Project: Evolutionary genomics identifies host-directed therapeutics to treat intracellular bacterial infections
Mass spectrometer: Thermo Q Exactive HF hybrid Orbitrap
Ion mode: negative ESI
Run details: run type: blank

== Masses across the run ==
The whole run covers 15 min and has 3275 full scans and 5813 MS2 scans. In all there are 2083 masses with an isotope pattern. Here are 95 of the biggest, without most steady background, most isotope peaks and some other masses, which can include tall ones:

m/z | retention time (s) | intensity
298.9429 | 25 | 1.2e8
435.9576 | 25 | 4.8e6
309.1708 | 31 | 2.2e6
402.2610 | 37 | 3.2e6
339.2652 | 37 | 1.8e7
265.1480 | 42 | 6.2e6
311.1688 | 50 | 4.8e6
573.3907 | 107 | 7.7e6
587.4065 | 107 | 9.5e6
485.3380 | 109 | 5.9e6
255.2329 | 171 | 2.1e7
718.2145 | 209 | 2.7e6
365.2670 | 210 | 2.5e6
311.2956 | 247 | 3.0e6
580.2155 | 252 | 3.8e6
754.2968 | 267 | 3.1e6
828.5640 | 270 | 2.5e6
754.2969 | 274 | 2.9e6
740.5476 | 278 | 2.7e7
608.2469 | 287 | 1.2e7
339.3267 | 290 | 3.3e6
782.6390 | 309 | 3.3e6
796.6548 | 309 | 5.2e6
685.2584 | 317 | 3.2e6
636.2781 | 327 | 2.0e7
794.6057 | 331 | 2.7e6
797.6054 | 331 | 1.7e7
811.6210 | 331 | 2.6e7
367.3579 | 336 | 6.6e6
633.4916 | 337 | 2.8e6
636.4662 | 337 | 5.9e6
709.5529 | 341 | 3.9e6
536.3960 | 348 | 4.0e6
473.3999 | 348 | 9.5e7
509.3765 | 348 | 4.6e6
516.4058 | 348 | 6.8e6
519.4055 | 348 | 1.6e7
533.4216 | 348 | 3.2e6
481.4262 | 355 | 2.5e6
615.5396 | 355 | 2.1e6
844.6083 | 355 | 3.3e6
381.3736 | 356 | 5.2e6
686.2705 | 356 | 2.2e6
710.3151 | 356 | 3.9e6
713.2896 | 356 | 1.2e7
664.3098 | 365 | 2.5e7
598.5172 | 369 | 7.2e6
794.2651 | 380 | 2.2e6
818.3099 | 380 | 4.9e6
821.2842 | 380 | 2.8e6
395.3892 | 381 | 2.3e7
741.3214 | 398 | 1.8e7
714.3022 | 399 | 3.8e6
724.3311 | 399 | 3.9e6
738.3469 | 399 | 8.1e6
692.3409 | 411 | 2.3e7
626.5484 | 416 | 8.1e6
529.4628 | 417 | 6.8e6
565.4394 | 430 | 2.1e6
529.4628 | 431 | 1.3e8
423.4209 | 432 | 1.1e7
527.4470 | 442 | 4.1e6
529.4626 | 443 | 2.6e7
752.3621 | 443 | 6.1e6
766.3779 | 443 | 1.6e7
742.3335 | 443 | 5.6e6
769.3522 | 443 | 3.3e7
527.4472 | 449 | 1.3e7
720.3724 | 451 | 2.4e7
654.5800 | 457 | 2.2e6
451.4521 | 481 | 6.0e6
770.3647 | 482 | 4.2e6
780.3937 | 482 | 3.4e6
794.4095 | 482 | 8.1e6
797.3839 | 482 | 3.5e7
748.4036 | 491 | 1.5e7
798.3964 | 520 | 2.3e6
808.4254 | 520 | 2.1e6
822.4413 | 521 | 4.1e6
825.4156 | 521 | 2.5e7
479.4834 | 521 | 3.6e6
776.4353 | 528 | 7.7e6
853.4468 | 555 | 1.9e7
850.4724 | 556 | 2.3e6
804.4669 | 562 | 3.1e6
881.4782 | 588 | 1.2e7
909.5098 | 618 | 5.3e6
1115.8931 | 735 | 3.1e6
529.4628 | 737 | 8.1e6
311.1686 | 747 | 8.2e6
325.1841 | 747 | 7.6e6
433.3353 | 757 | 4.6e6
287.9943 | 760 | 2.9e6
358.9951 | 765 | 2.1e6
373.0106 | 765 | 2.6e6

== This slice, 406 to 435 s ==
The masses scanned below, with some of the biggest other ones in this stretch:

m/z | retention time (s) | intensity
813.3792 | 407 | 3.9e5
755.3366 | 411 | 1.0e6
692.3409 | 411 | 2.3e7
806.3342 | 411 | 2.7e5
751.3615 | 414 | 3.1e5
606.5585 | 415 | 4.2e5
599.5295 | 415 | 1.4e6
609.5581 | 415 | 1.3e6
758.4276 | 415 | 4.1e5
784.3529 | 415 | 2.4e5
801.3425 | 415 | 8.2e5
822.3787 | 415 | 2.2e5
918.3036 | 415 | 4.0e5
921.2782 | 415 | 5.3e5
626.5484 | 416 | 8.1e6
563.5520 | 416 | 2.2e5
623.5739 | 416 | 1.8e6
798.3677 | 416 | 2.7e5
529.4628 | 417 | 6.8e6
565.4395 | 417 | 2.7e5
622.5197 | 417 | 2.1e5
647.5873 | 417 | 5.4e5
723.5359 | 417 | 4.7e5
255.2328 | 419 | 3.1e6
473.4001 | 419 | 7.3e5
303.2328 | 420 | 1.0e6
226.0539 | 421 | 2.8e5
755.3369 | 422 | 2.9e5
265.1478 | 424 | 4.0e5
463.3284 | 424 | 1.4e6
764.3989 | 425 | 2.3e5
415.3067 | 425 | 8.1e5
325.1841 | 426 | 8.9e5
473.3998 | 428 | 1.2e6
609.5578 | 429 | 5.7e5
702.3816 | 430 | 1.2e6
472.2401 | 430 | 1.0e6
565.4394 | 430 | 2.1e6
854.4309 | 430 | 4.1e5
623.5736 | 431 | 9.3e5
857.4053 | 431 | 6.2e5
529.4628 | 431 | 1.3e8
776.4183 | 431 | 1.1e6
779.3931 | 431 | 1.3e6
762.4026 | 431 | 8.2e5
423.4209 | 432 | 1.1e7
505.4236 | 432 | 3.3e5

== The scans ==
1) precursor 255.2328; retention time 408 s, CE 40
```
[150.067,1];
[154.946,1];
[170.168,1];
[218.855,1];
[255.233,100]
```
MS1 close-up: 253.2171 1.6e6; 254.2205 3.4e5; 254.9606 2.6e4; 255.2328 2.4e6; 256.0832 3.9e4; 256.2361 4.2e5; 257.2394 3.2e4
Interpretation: Best ion formula, uncertain: C16H31O2-.

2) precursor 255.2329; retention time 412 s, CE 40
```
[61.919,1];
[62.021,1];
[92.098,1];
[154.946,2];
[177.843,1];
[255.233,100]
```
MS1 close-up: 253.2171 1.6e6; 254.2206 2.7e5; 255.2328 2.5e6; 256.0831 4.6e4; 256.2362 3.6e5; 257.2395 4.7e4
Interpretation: Best ion formula, uncertain: C16H31O2-.

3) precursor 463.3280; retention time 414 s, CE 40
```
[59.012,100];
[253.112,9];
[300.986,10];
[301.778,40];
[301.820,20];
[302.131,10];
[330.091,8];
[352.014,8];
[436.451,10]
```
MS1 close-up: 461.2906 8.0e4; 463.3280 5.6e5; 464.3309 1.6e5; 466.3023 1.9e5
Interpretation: Best ion formula, uncertain: C24H47O8-. This scan alone may not settle the call.

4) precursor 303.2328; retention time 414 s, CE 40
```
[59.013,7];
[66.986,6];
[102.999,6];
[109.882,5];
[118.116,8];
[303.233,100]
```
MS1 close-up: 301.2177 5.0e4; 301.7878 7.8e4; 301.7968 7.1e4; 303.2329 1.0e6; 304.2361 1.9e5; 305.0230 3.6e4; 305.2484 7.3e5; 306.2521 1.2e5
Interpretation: Ion formula C20H31O2-; adduct and structure open. This scan alone may not settle the call.

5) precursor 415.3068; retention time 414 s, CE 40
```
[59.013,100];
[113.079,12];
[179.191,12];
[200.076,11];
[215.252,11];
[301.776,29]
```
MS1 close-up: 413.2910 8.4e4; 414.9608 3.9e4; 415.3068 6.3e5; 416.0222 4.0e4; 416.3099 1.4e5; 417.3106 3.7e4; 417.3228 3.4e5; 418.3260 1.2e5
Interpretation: Best ion formula, uncertain: C23H43O6-. This scan alone may not settle the call.

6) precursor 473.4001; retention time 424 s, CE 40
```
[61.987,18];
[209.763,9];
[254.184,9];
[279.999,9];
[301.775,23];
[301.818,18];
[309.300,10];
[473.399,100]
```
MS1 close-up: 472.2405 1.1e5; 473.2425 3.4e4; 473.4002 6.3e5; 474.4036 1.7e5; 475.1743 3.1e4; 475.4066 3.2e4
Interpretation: Best ion formula, uncertain: C31H53O3-. This scan alone may not settle the call.

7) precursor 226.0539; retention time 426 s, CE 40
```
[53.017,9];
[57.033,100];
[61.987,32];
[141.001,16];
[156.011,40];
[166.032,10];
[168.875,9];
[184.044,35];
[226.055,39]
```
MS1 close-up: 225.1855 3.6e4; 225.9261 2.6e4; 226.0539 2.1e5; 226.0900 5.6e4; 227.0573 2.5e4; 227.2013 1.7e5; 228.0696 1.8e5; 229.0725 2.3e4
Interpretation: Precursor loses C2H2O to 184.044, C2H4O2 to 166.032. Best ion formula, uncertain: C10H12NO3S-. The call may need more than this one scan.

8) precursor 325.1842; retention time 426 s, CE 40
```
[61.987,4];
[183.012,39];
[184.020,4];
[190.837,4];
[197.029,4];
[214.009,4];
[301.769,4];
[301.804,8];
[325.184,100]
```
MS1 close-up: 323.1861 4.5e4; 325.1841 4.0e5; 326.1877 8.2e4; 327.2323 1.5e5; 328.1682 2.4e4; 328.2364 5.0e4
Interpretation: Fragments: 197.029 C9H9O3S-, 183.012 C8H7O3S-. Ion formula C18H29O3S-; adduct and structure open.

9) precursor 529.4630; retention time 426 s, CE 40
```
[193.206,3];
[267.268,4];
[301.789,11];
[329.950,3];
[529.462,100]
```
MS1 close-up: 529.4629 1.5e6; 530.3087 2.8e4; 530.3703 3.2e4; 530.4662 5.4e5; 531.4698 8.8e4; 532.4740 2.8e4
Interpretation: Best ion formula, uncertain: C35H61O3-.

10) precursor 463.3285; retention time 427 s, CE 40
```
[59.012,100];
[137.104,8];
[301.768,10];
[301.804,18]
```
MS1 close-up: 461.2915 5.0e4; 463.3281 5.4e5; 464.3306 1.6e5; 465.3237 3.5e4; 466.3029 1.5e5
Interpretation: Best ion formula, uncertain: C24H47O8-. This scan alone may not settle the call.

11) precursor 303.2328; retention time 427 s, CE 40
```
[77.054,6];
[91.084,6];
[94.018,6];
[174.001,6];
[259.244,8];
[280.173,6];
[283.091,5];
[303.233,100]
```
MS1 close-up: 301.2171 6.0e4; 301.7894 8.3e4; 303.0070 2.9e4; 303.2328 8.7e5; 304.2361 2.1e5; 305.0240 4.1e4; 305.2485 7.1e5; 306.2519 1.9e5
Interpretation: Best ion formula, uncertain: C20H31O2-.

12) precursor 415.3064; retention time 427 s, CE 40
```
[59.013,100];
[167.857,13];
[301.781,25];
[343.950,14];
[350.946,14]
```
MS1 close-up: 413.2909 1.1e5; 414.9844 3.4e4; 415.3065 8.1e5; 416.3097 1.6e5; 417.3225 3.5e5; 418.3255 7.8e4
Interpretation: Best ion formula, uncertain: C23H43O6-.

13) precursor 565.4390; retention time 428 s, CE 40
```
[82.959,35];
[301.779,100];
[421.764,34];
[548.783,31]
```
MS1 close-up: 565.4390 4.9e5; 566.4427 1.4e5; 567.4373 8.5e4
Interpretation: Best ion formula, uncertain: C35H62ClO3-. This ion alone may not settle the call. Some main peaks are unassigned, so the spectrum may be mixed.

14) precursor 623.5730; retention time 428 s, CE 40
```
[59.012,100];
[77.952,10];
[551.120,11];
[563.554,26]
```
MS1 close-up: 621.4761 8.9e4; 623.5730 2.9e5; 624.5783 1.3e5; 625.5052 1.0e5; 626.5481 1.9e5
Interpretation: Best ion formula, uncertain: C38H75N2O4-. This scan alone may not settle the call.

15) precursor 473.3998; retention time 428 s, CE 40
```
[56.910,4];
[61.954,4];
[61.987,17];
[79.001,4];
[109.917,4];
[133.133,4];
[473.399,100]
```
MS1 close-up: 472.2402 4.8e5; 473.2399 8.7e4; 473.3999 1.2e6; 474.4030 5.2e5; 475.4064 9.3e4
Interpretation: Best ion formula, uncertain: C31H53O3-. This scan alone may not settle the call.

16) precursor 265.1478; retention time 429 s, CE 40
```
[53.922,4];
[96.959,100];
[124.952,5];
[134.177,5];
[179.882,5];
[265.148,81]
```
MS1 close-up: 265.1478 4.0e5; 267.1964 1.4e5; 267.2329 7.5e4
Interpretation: Best ion formula, uncertain: C12H25O4S-.

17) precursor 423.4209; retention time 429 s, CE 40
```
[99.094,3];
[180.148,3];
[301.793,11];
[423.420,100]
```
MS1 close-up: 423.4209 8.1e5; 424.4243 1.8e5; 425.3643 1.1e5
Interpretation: Best ion formula, uncertain: C28H55O2-.

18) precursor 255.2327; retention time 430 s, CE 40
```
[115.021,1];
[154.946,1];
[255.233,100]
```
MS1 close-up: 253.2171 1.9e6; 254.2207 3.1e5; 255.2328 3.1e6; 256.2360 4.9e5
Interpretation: Best ion formula, uncertain: C16H31O2-. This scan alone may not settle the call.

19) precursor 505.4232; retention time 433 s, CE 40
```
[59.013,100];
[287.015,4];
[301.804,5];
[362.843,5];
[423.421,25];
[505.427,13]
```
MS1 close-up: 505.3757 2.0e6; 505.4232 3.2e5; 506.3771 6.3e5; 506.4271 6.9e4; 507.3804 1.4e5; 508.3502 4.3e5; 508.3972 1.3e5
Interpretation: Unknown. The spectrum may be mixed.

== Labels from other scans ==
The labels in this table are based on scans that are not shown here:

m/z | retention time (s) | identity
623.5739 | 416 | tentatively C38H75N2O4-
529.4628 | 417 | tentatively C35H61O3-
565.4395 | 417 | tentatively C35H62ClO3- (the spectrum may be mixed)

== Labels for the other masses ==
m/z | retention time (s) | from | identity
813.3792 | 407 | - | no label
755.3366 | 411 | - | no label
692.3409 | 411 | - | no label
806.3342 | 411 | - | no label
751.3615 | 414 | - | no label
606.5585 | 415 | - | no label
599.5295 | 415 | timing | probably [M+Cl]- of the molecule that gives 623.5739 (tentatively C36H72N2O2)
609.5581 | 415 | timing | probably [M+HCOO]- of the molecule that gives 623.5739 (tentatively C36H72N2O2)
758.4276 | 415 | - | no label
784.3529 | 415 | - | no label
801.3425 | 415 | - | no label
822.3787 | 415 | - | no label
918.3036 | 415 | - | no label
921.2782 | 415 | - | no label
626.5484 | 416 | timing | probably [M+NO3]- of the molecule that gives 623.5739 (tentatively C36H72N2O2)
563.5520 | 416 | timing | probably [M-H]- of the molecule that gives 623.5739 (tentatively C36H72N2O2)
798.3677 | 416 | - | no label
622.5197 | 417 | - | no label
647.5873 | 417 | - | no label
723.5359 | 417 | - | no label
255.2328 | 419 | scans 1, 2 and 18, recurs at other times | tentatively C16H31O2- (perhaps background, or a peak's tail)
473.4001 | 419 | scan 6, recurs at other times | tentatively C31H53O3- (perhaps background, or a peak's tail)
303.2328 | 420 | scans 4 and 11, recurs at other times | probably C20H31O2- (perhaps background, or a peak's tail)
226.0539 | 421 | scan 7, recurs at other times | tentatively C10H12NO3S- (perhaps background, or a peak's tail)
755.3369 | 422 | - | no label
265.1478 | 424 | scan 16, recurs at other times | tentatively C12H25O4S- (perhaps background, or a peak's tail)
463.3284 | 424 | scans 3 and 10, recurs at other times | tentatively C24H47O8- (perhaps background, or a peak's tail)
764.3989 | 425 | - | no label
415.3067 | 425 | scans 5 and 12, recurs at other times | tentatively C23H43O6- (perhaps background, or a peak's tail)
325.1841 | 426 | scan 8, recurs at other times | C18H29O3S- (perhaps background, or a peak's tail)
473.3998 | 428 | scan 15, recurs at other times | tentatively C31H53O3- (perhaps background, or a peak's tail)
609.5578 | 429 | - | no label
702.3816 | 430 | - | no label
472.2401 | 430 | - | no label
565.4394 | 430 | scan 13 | tentatively C35H62ClO3- (the spectrum may be mixed)
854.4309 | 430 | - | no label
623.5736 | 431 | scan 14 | tentatively C38H75N2O4-
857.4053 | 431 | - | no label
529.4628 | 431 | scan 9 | tentatively C35H61O3-
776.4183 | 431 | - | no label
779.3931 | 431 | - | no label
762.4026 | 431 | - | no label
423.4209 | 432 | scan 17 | tentatively C28H55O2-
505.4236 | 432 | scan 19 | no label

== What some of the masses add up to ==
- At 416 s, 5 masses probably come from one molecule, C36H72N2O2: 623.5739 [M+CH3COO]-, 563.5520 [M-H]-, 609.5581 [M+HCOO]-, 599.5295 [M+Cl]- and 626.5484 [M+NO3]-.